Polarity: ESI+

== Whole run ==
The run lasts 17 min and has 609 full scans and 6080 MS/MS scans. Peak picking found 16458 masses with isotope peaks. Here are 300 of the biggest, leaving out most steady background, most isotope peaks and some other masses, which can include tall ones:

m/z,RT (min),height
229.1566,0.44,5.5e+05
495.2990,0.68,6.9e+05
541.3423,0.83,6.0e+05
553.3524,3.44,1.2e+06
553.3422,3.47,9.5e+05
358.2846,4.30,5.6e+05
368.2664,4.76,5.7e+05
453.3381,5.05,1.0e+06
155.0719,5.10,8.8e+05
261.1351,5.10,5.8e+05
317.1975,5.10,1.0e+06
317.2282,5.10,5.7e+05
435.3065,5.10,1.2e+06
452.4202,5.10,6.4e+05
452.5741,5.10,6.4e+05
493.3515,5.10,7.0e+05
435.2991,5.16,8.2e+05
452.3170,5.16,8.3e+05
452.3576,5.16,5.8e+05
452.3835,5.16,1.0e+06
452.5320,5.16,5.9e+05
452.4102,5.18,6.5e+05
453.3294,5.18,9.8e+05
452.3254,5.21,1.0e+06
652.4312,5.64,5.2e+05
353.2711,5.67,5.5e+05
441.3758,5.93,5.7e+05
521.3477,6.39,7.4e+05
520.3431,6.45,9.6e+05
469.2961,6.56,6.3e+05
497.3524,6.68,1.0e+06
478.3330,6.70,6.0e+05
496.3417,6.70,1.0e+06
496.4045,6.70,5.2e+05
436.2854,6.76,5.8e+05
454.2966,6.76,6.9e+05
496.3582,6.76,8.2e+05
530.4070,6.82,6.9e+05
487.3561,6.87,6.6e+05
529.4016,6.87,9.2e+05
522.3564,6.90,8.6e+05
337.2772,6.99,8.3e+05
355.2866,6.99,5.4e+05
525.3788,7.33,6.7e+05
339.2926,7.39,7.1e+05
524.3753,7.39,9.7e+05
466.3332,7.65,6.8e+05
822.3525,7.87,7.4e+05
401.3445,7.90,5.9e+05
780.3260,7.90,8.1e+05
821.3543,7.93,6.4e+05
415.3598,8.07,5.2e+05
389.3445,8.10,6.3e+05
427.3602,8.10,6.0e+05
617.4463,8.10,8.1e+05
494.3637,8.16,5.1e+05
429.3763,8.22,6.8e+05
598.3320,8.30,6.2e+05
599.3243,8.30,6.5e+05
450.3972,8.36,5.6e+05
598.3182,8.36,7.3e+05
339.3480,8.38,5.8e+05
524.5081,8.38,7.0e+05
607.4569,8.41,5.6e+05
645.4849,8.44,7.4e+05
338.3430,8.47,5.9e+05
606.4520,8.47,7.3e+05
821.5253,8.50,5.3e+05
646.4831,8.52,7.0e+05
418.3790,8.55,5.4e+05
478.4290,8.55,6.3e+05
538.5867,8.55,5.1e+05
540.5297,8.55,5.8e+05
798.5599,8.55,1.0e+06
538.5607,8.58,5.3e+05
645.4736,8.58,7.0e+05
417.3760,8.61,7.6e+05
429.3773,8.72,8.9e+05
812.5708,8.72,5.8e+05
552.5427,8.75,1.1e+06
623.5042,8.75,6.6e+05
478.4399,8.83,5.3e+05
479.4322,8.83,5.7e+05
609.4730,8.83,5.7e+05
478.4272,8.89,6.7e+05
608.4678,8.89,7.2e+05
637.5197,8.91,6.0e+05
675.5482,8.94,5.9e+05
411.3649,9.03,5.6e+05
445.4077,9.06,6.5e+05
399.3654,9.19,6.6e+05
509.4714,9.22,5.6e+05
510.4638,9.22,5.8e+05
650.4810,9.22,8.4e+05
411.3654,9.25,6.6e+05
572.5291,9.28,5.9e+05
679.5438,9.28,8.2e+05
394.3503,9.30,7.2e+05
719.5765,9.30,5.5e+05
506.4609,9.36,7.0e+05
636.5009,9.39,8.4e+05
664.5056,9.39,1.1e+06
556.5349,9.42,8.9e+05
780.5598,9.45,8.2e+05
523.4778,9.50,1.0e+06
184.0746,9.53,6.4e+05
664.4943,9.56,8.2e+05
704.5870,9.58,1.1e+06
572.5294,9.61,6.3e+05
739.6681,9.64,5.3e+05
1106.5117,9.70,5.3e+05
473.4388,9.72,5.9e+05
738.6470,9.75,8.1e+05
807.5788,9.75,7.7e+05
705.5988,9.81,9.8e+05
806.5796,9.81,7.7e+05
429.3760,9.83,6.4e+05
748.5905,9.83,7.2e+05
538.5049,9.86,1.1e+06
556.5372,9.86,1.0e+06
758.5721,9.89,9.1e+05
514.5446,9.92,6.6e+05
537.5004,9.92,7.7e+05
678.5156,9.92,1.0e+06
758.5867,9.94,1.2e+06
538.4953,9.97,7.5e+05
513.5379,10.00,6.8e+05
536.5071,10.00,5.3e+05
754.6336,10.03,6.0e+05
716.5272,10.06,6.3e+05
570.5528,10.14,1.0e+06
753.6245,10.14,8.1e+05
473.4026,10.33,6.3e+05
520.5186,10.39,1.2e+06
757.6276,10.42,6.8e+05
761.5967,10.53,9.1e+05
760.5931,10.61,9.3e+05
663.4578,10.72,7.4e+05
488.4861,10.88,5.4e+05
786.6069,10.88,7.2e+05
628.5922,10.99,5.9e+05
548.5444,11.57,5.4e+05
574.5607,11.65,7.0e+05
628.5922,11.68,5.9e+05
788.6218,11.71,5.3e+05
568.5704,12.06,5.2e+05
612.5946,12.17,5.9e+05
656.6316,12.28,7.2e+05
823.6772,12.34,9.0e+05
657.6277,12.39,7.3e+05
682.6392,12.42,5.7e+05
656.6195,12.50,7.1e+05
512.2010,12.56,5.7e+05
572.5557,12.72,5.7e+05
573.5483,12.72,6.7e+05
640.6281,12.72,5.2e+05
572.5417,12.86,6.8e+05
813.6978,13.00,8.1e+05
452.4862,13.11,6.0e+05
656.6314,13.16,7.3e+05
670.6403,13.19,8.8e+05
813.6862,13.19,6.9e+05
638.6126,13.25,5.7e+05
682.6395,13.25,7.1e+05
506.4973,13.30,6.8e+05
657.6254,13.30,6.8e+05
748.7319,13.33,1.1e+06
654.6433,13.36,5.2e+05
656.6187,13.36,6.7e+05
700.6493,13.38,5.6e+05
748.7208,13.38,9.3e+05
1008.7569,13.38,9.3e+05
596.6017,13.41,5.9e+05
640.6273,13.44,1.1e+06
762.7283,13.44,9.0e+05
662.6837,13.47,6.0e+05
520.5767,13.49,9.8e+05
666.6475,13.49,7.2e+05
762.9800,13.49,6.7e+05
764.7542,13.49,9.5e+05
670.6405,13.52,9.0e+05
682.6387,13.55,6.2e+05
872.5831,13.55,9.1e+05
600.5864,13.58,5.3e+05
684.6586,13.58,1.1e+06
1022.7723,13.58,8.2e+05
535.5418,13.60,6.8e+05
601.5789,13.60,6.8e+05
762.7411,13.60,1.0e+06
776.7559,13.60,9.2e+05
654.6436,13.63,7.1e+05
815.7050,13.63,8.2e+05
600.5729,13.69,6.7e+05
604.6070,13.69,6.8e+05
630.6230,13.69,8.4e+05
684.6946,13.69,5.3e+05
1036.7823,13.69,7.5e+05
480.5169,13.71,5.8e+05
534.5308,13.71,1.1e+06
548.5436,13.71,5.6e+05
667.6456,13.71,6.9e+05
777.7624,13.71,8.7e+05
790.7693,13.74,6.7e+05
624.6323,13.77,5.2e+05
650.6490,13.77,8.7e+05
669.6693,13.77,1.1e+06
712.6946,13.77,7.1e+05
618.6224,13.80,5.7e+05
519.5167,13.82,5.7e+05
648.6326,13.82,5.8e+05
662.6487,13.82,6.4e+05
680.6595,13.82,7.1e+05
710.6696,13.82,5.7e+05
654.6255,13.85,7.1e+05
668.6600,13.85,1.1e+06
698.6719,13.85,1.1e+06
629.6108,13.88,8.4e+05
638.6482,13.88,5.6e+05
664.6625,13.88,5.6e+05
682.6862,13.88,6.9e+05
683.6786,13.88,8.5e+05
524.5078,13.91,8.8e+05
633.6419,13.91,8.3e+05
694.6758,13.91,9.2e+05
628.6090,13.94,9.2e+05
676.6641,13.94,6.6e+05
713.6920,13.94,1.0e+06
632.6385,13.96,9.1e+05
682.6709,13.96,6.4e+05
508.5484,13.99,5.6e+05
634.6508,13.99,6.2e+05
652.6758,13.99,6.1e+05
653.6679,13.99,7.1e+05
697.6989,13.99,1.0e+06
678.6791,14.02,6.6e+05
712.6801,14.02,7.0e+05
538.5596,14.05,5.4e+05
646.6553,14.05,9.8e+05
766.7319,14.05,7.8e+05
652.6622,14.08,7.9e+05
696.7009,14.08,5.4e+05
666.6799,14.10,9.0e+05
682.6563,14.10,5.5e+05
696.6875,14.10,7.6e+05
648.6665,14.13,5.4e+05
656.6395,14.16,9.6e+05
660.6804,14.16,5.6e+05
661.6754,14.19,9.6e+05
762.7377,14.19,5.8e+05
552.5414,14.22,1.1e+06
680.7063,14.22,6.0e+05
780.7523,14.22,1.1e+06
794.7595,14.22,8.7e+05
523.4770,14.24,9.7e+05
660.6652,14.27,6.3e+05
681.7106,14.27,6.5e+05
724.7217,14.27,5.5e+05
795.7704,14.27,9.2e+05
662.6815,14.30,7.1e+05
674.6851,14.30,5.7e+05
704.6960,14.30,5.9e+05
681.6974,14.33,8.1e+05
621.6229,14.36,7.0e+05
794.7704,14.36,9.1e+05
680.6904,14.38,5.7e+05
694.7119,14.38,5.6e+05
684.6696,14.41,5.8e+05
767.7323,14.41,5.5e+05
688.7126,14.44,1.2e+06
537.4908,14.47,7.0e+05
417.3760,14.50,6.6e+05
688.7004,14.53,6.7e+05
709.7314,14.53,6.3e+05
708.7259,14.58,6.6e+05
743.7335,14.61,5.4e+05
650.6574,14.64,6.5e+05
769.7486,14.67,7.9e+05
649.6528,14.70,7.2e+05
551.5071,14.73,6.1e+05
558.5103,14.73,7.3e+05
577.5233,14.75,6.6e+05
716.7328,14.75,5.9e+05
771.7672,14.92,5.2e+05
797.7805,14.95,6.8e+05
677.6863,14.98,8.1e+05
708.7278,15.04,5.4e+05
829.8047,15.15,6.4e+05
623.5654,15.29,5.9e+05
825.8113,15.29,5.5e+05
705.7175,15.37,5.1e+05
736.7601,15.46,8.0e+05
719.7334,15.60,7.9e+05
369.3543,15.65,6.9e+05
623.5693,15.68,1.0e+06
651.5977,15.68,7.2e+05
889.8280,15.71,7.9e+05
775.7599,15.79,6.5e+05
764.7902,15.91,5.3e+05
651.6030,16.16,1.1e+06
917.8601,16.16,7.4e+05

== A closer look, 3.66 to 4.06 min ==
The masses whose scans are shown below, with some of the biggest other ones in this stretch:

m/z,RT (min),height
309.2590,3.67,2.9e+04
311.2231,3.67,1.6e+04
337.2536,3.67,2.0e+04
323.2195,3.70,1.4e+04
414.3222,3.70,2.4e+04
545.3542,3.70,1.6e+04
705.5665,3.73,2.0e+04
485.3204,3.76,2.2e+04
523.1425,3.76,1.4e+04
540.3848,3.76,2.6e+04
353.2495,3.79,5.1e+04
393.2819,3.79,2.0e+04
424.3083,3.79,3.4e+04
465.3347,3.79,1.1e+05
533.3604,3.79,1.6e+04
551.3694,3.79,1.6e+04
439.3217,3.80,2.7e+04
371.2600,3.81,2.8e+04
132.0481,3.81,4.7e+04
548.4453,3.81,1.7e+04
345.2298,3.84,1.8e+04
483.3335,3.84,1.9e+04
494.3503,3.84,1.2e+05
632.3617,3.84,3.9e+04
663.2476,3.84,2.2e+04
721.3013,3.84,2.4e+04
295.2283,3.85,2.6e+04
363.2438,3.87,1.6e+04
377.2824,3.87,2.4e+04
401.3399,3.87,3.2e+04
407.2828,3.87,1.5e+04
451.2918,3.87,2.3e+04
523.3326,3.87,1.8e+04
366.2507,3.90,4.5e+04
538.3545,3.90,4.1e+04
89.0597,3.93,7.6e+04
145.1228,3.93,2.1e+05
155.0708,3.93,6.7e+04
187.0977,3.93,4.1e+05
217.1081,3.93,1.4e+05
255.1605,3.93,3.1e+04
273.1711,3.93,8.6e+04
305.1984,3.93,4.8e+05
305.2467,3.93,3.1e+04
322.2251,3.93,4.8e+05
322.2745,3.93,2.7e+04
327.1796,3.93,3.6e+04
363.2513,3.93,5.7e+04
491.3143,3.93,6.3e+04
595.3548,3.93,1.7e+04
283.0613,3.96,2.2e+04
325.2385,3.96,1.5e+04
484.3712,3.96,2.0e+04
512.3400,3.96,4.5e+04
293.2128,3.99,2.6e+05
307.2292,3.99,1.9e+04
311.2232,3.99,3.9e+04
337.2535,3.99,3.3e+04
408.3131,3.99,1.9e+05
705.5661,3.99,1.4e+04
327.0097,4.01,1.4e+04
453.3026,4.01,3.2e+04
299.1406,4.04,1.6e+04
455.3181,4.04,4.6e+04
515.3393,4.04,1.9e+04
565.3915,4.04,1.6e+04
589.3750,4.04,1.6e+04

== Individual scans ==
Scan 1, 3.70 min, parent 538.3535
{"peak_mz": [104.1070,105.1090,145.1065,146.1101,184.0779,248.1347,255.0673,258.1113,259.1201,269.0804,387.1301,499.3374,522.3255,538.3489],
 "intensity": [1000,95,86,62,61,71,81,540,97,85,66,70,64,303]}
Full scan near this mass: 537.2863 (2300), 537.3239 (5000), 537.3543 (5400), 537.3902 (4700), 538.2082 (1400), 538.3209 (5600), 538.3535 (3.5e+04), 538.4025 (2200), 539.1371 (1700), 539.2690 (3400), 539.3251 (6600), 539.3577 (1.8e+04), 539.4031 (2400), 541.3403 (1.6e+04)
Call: Tentative composition C26H53NO8P+. Class: Glycerophospholipids.
Assigned peaks:
104.1070 C5H14NO+
258.1113 C8H21NO6P+
538.3489 precursor

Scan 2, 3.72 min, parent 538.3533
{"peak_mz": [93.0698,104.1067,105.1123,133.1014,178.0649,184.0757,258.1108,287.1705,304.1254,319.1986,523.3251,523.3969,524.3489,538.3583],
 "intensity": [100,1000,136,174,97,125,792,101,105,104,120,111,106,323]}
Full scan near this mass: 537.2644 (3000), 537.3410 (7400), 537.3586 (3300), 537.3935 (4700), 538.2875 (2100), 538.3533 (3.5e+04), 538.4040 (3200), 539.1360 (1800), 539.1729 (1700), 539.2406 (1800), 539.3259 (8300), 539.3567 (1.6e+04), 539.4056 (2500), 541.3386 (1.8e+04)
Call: Tentative composition C26H53NO8P+. Class: Glycerophospholipids.
Assigned peaks:
93.0698 C7H9+
104.1067 C5H14NO+
133.1014 C10H13+
178.0649 C13H8N+
184.0757 C12H10NO+
258.1108 C8H21NO6P+
538.3583 precursor

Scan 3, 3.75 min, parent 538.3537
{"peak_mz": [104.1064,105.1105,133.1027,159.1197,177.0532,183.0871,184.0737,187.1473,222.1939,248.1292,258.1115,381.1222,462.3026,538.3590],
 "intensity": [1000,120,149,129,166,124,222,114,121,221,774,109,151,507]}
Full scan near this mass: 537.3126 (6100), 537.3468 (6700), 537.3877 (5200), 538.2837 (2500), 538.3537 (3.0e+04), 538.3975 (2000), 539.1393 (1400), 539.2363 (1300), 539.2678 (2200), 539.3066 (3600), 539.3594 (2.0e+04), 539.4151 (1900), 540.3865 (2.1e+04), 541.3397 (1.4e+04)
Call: Low-mass fragments fit 133.1027 C10H13+, 104.1064 C5H14NO+. No formula scored well. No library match.

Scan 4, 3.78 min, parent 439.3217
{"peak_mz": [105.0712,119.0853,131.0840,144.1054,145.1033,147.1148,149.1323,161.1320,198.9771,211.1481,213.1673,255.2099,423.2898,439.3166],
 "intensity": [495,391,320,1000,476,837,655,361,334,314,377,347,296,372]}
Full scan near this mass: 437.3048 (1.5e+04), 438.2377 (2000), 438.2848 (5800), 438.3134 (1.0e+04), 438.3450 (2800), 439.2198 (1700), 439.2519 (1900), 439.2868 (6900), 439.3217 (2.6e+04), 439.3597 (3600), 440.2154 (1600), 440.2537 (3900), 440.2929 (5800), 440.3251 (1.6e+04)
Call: Tentative composition C29H43O3+. Some main peaks are unassigned, so the spectrum may be mixed.

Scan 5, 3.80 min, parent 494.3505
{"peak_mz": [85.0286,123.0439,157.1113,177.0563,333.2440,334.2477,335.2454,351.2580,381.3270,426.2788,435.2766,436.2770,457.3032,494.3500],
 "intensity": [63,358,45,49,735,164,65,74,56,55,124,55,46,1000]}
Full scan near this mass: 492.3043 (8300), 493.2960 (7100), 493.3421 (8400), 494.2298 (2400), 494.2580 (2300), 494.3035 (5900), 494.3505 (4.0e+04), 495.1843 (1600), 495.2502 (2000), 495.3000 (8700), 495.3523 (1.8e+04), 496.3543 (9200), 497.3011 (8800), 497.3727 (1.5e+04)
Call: Losses from the precursor: C3H9N to 435.2766. Low-mass fragments fit 85.0286 C4H5O2+. No formula scored well. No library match.

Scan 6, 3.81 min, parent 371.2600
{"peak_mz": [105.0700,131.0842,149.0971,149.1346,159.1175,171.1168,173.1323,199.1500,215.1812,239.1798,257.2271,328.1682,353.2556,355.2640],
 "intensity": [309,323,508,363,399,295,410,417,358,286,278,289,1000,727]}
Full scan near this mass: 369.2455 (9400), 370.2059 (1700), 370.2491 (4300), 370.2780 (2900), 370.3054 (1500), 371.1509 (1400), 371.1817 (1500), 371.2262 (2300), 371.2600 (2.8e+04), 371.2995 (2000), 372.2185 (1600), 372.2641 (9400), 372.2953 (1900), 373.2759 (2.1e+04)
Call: Tentative composition C24H35O3+.

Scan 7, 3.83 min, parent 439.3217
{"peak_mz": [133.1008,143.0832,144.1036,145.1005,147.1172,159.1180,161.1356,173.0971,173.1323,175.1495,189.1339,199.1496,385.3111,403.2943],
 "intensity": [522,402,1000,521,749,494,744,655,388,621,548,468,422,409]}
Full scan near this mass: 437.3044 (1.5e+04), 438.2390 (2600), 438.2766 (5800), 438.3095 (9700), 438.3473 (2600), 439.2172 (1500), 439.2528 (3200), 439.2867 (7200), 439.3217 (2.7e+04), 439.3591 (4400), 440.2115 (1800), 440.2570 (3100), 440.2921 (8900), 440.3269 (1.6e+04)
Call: Tentative composition C29H43O3+. A better scan would help confirm this.

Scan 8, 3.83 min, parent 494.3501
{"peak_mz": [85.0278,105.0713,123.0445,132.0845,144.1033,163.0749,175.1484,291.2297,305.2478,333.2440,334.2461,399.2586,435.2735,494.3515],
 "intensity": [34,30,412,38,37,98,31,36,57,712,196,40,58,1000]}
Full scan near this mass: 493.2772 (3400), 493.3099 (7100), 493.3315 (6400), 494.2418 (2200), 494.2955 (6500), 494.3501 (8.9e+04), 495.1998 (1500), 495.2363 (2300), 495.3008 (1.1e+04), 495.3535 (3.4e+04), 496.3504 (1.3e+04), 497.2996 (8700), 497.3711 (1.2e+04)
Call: Tentative composition C28H48NO6+.
Assigned peaks:
85.0278 C4H5O2+
105.0713 C8H9+
123.0445 C7H7O2+
144.1033 C7H14NO2+
163.0749 C10H11O2+
175.1484 C13H19+
305.2478 C20H33O2+
333.2440 C21H33O3+
435.2735 C25H39O6+ (loss of C3H9N)
494.3515 precursor

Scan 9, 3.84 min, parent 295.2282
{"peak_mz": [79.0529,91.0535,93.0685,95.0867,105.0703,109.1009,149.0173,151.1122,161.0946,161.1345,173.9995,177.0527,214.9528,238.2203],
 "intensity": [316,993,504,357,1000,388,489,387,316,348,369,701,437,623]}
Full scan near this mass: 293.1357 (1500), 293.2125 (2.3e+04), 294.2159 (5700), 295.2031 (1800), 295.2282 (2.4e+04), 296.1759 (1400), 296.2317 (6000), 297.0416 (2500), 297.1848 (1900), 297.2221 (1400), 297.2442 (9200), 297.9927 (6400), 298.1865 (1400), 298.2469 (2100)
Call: The ion is C18H31O3+. Some main peaks are unassigned, so the spectrum may be mixed.

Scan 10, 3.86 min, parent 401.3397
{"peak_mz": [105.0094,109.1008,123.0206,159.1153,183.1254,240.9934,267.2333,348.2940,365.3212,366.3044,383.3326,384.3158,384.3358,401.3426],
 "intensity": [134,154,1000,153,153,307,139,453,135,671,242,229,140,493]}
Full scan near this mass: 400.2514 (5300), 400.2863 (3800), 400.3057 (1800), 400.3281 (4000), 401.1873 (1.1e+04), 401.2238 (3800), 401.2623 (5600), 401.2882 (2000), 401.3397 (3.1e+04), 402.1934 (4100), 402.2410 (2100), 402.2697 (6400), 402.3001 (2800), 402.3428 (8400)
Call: Tentative composition C22H45N2O4+. The call may need more than this one scan.

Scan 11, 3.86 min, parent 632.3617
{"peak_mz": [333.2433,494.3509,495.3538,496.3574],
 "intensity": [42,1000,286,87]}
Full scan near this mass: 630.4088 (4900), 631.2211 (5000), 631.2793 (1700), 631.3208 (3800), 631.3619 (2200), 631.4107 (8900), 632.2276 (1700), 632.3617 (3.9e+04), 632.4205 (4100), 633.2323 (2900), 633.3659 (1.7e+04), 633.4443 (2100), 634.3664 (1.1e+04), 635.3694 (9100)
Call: Formula candidates: C38H50NO7+ 0.11. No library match.

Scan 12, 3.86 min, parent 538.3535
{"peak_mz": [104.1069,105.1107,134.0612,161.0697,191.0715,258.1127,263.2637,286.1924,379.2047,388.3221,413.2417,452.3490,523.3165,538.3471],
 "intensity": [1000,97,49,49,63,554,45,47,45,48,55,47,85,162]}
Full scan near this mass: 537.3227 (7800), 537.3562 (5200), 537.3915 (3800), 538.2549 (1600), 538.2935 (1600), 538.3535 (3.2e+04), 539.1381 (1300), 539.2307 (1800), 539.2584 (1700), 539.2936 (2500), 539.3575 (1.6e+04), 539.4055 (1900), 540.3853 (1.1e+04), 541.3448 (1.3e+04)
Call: Tentative composition C26H53NO8P+. Class: Glycerophospholipids.
Assigned peaks:
104.1069 C5H14NO+
134.0612 C8H8NO+
191.0715 C11H11O3+
388.3221 C25H42NO2+
452.3490 C23H51NO5P+ (loss of C3H2O3)
538.3471 precursor

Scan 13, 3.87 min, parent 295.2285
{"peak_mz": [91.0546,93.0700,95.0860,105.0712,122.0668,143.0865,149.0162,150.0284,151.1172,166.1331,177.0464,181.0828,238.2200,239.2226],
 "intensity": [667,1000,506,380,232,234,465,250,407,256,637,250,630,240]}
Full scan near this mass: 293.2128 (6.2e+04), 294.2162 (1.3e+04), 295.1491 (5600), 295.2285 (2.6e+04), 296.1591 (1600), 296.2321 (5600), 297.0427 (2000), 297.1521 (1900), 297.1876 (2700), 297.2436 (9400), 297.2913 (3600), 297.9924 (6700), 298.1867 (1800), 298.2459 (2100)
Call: The ion is C18H31O3+. Some main peaks are unassigned, so the spectrum may be mixed.

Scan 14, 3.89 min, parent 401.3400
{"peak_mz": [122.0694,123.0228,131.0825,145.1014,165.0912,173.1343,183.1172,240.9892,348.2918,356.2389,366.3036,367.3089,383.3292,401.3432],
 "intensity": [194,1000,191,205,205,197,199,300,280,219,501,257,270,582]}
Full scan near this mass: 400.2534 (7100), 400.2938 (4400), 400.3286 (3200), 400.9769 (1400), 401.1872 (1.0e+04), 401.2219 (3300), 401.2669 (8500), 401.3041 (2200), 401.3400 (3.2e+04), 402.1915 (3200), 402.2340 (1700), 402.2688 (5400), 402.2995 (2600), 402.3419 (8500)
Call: Losses from the precursor: H2O to 383.3292, H2O + NH3 to 366.3036. Low-mass fragments fit 145.1014 C11H13+. No formula scored well. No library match.

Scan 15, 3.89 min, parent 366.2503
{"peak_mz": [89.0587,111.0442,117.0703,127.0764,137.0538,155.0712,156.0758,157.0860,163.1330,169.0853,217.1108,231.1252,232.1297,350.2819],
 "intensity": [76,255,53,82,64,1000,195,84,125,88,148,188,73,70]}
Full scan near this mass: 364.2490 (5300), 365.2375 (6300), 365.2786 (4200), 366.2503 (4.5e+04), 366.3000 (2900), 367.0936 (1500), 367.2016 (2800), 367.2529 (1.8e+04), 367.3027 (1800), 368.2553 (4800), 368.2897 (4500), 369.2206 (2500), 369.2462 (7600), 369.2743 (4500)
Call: Low-mass fragments fit 163.1330 C8H19O3+, 155.0712 C8H11O3+, 127.0764 C7H11O2+, 117.0703 C9H9+. Formula candidates: C17H36NO7+ 0.37. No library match.

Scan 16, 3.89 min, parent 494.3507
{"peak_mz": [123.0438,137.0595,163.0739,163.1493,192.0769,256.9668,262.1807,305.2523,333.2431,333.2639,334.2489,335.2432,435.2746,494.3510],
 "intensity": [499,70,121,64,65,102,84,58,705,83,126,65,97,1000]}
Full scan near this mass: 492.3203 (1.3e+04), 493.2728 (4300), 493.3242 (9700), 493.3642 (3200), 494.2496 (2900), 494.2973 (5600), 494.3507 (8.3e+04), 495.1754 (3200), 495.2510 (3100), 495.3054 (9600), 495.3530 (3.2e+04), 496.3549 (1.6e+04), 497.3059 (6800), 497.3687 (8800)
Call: Tentative composition C28H48NO6+.
Assigned peaks:
123.0438 C7H7O2+
137.0595 C8H9O2+
163.1493 C12H19+
262.1807 C16H24NO2+
333.2431 C21H33O3+
333.2639 C18H37O5+
335.2432 C17H35O6+
435.2746 C25H39O6+ (loss of C3H9N)
494.3510 precursor

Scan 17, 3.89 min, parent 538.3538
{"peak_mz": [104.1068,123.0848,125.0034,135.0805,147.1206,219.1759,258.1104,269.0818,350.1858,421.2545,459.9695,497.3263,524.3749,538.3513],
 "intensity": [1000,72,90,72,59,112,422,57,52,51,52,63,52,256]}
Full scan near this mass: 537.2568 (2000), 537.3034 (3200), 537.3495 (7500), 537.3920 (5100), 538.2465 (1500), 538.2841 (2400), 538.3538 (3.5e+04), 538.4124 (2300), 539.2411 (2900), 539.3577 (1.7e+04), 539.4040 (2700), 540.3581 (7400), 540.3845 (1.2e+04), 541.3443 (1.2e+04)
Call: Tentative composition C26H53NO8P+. Class: Glycerophospholipids.
Assigned peaks:
104.1068 C5H14NO+
135.0805 C9H11O+
219.1759 C15H23O+
258.1104 C8H21NO6P+
421.2545 C24H38O4P+
497.3263 C24H50O8P+ (loss of C2H3N)
538.3513 precursor

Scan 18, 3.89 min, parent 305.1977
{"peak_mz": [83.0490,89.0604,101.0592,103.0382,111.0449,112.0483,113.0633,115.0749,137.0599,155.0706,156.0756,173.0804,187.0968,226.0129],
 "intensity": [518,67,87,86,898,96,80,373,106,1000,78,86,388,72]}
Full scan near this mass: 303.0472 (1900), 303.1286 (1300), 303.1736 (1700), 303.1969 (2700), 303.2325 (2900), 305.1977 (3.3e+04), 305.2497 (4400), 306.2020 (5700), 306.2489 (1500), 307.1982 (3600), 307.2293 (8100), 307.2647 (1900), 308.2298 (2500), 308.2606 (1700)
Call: Tentatively 6-oxo-6-[2-(2-pentoxyethoxy)ethoxy]hexanoic acid, CCCCCOCCOCCOC(=O)CCCCC(=O)O or a related isomer (C15H28O6, [M+H]+). This ion alone may not settle the call.
Assigned peaks:
83.0490 C5H7O+
89.0604 C4H9O2+
101.0592 C5H9O2+
111.0449 C6H7O2+
115.0749 C6H11O2+
137.0599 C8H9O2+
155.0706 C8H11O3+
173.0804 C8H13O4+
187.0968 C9H15O4+

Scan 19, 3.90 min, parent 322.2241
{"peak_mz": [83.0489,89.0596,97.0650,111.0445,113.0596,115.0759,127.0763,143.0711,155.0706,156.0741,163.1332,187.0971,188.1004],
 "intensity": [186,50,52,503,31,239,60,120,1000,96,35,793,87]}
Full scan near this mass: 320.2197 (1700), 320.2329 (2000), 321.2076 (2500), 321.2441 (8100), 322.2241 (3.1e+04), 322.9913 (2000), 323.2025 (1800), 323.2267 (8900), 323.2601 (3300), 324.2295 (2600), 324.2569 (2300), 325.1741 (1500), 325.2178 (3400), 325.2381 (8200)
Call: Elutes with scan 18, and together they fit one molecule, C15H28O6, as [M+H]+ there and [M+NH4]+ here. That would make the ion C15H32NO6+.
Assigned peaks:
83.0489 C5H7O+
89.0596 C4H9O2+
97.0650 C6H9O+
111.0445 C6H7O2+
115.0759 C6H11O2+
127.0763 C7H11O2+
143.0711 C7H11O3+
155.0706 C8H11O3+

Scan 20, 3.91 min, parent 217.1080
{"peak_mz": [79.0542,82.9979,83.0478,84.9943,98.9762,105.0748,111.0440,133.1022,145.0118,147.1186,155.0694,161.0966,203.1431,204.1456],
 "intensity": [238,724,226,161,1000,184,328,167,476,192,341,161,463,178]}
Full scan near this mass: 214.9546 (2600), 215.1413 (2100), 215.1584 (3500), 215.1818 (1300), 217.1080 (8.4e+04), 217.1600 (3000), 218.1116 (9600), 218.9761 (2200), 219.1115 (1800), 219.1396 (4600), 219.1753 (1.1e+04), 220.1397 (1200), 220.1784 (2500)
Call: Low-mass fragments fit 79.0542 C6H7+. No formula scored well. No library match.

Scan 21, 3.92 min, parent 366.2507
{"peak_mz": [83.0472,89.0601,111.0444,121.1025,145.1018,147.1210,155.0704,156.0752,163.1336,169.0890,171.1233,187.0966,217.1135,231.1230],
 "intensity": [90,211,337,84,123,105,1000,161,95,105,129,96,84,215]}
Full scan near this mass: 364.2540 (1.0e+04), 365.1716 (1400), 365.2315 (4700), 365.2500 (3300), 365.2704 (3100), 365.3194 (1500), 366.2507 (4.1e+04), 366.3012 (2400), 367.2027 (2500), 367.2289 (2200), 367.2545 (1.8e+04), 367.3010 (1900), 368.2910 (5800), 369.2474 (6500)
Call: Low-mass fragments fit 163.1336 C8H19O3+, 145.1018 C11H13+, 121.1025 C9H13+, 89.0601 C4H9O2+. No formula scored well. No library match.

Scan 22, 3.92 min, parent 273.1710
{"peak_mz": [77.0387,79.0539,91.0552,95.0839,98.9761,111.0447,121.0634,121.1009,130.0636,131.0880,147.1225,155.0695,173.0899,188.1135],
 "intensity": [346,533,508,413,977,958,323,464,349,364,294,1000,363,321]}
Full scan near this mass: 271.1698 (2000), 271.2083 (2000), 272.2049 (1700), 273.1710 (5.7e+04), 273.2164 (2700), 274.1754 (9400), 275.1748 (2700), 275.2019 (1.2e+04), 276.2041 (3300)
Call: Low-mass fragments fit 121.1009 C9H13+, 79.0539 C6H7+. No formula scored well. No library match.

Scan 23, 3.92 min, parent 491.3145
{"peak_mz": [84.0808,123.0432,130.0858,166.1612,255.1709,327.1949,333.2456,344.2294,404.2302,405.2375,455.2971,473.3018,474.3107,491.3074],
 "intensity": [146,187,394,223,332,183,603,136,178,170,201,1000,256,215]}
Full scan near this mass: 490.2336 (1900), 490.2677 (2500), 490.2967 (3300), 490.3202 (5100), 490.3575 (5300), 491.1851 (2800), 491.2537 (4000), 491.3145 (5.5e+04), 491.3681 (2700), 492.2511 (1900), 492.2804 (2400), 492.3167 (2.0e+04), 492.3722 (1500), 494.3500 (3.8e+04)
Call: Tentative composition C27H43N2O6+.
Assigned peaks:
84.0808 C5H10N+
130.0858 C6H12NO2+
255.1709 C13H23N2O3+
327.1949 C21H27O3+
404.2302 C22H32N2O5+•
405.2375 C22H33N2O5+ (loss of C5H10O)
473.3018 C27H41N2O5+ (loss of H2O)
474.3107 C27H42N2O5+•
491.3074 precursor

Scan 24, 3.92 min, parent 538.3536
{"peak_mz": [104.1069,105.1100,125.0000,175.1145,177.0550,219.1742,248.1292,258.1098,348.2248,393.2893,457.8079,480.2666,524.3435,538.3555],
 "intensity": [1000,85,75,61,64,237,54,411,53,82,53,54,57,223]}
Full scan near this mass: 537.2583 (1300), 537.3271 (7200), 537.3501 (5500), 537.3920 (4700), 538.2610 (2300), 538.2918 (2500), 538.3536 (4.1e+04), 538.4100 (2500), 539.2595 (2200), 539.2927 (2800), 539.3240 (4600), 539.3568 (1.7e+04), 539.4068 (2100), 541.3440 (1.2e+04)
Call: Tentative composition C26H53NO8P+.
Assigned peaks:
104.1069 C5H14NO+
125.0000 C2H6O4P+
177.0550 C10H9O3+
219.1742 C15H23O+
248.1292 C14H18NO3+
258.1098 C8H21NO6P+
538.3555 precursor

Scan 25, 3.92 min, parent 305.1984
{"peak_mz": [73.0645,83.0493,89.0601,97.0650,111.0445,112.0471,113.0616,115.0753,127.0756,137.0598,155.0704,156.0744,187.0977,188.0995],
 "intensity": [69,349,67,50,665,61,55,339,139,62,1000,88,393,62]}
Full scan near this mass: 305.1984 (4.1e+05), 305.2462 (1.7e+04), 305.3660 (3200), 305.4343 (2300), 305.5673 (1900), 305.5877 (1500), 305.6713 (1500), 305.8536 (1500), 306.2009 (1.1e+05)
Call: Ion C15H29O6+, likely [M+H]+ of C15H28O6; structure open. Class: Fatty Acyls.
Assigned peaks:
73.0645 C4H9O+
83.0493 C5H7O+
89.0601 C4H9O2+
97.0650 C6H9O+
111.0445 C6H7O2+
115.0753 C6H11O2+
127.0756 C7H11O2+
137.0598 C8H9O2+
155.0704 C8H11O3+
187.0977 C9H15O4+

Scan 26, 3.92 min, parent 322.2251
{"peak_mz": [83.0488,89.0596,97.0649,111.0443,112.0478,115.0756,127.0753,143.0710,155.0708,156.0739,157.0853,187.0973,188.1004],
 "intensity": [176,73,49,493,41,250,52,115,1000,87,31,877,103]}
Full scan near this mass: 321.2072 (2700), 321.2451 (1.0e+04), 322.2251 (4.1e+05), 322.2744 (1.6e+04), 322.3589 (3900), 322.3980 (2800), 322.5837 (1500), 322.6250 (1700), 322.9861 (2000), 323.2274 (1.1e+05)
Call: Elutes with scan 18, and the two masses fit one molecule, C15H28O6, as [M+H]+ there and [M+NH4]+ here. The ion is then C15H32NO6+.
Assigned peaks:
83.0488 C5H7O+
89.0596 C4H9O2+
97.0649 C6H9O+
111.0443 C6H7O2+
115.0756 C6H11O2+
127.0753 C7H11O2+
143.0710 C7H11O3+
155.0708 C8H11O3+

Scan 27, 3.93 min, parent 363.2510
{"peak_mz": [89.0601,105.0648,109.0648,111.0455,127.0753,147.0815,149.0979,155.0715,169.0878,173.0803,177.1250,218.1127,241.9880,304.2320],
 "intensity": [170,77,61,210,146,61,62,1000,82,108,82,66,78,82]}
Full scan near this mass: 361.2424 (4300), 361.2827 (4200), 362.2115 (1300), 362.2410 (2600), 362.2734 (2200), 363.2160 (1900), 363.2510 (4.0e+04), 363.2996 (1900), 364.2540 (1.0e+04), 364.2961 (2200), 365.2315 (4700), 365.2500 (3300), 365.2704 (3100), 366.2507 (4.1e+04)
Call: The ion is C17H35N2O6+. This ion alone may not settle the call.
Assigned peaks:
89.0601 C4H9O2+
109.0648 C7H9O+
111.0455 C6H7O2+
127.0753 C7H11O2+
147.0815 C10H11O+
155.0715 C8H11O3+
173.0803 C8H13O4+
177.1250 C7H17N2O3+

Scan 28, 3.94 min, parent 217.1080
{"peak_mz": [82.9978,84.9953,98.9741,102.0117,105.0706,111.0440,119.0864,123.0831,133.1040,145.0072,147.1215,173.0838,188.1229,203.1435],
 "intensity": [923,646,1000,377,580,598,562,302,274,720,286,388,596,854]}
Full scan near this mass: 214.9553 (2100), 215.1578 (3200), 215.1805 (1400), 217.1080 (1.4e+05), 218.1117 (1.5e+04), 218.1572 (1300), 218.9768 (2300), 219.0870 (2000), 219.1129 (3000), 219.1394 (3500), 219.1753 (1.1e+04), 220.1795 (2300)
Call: Tentative composition C10H17O5+. May be an in-source fragment. Some main peaks are unassigned, so the spectrum may be mixed.

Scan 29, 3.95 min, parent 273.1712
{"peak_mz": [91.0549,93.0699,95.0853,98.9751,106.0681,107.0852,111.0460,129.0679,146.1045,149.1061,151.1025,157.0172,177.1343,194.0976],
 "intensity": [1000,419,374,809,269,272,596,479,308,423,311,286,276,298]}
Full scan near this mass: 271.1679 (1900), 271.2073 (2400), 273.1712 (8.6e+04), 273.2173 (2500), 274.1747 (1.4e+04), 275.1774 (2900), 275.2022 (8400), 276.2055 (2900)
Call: Low-mass fragments fit 107.0852 C8H11+, 95.0853 C7H11+, 93.0699 C7H9+. No formula scored well. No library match.

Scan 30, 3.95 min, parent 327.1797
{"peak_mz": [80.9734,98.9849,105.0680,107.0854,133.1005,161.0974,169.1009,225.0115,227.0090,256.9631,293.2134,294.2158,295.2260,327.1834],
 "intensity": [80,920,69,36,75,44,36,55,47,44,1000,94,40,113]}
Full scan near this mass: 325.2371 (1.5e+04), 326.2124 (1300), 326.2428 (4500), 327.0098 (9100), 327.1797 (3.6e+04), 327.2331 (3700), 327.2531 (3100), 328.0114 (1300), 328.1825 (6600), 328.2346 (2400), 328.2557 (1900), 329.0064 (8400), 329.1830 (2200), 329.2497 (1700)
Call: Elutes with scan 18, and together they fit one molecule, C15H28O6, as [M+H]+ there and [M+Na]+ here. That would make the ion C15H28NaO6+.

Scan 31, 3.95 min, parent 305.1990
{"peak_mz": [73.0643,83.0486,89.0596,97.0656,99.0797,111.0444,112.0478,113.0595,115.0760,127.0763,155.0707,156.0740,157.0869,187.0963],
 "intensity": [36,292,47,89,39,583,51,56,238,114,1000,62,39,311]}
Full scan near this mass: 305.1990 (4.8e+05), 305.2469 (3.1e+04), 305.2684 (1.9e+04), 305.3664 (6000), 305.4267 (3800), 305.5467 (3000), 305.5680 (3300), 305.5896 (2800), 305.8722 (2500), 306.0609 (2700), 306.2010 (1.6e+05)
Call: Ion C15H29O6+, likely [M+H]+ of C15H28O6; structure open. Class: Fatty Acyls.
Assigned peaks:
83.0486 C5H7O+
89.0596 C4H9O2+
97.0656 C6H9O+
111.0444 C6H7O2+
113.0595 C6H9O2+
115.0760 C6H11O2+
127.0763 C7H11O2+
155.0707 C8H11O3+
187.0963 C9H15O4+

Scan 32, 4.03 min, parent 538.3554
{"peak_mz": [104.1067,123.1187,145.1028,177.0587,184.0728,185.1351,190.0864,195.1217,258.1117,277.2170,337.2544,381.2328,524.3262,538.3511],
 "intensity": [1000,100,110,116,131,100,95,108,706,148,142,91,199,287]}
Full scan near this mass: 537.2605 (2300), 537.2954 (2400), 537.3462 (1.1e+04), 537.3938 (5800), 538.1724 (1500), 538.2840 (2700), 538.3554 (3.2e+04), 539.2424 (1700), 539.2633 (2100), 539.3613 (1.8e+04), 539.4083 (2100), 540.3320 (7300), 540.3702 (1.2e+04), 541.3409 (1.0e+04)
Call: Tentative composition C26H53NO8P+. A better scan would help confirm this.
Assigned peaks:
104.1067 C5H14NO+
177.0587 C13H7N+•
184.0728 C5H15NO4P+
190.0864 C11H12NO2+
277.2170 C18H29O2+
538.3511 precursor

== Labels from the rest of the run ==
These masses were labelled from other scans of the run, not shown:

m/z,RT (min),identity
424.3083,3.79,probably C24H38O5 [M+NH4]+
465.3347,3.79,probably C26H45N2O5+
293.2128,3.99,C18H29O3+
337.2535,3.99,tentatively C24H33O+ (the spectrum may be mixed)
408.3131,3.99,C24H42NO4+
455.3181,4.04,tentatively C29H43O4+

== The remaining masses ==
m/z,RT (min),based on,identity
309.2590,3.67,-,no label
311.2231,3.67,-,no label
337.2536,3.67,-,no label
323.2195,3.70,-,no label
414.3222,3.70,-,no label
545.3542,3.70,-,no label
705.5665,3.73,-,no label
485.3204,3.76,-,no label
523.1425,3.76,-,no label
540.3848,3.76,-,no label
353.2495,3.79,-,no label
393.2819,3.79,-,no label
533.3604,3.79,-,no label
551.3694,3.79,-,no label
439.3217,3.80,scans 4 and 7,tentatively C29H43O3+ (the spectrum may be mixed)
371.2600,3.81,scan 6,tentatively C24H35O3+
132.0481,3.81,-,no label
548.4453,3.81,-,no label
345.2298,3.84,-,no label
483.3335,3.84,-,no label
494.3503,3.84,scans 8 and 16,tentatively C28H48NO6+
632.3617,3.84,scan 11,no label
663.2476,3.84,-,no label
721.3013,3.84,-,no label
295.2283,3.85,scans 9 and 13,probably C18H31O3+ (the spectrum may be mixed)
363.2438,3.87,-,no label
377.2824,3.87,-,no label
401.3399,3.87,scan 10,tentatively C22H45N2O4+
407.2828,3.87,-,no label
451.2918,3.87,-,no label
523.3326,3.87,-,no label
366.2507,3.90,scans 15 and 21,no label
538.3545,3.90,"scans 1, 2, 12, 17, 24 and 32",tentatively C26H53NO8P+
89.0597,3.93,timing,probably an in-source fragment of the molecule that gives 363.2513 (C17H35N2O6+)
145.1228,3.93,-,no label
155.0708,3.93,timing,"probably an in-source fragment of the molecule that gives 305.1984 (C15H28O6), usually a lab contaminant"
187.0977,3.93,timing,"probably an in-source fragment of the molecule that gives 305.1984 (C15H28O6), usually a lab contaminant"
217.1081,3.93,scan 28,tentatively C10H17O5+ (the spectrum may be mixed)
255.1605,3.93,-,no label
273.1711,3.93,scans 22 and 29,no label
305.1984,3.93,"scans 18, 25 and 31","tentatively 6-oxo-6-[2-(2-pentoxyethoxy)ethoxy]hexanoic acid or an isomer, C15H28O6 [M+H]+, usually a lab contaminant"
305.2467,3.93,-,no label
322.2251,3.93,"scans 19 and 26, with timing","probably [M+NH4]+ of the molecule that gives 305.1984 (C15H28O6), usually a lab contaminant"
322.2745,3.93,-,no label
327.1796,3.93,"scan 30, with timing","probably [M+Na]+ of the molecule that gives 305.1984 (C15H28O6), usually a lab contaminant"
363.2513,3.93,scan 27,probably C17H35N2O6+
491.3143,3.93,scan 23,tentatively C27H43N2O6+
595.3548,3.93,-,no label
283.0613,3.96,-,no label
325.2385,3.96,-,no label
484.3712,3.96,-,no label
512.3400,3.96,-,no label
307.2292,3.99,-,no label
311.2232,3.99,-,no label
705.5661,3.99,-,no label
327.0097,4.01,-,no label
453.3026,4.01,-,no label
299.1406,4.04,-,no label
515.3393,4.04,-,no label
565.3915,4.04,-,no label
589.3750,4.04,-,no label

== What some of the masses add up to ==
- At 3.93 min, 5 masses probably come from one molecule, tentatively 6-oxo-6-[2-(2-pentoxyethoxy)ethoxy]hexanoic acid or an isomer (C15H28O6), usually a lab contaminant: 305.1984 [M+H]+, 327.1796 [M+Na]+, 322.2251 [M+NH4]+, 155.0708 fragment and 187.0977 fragment.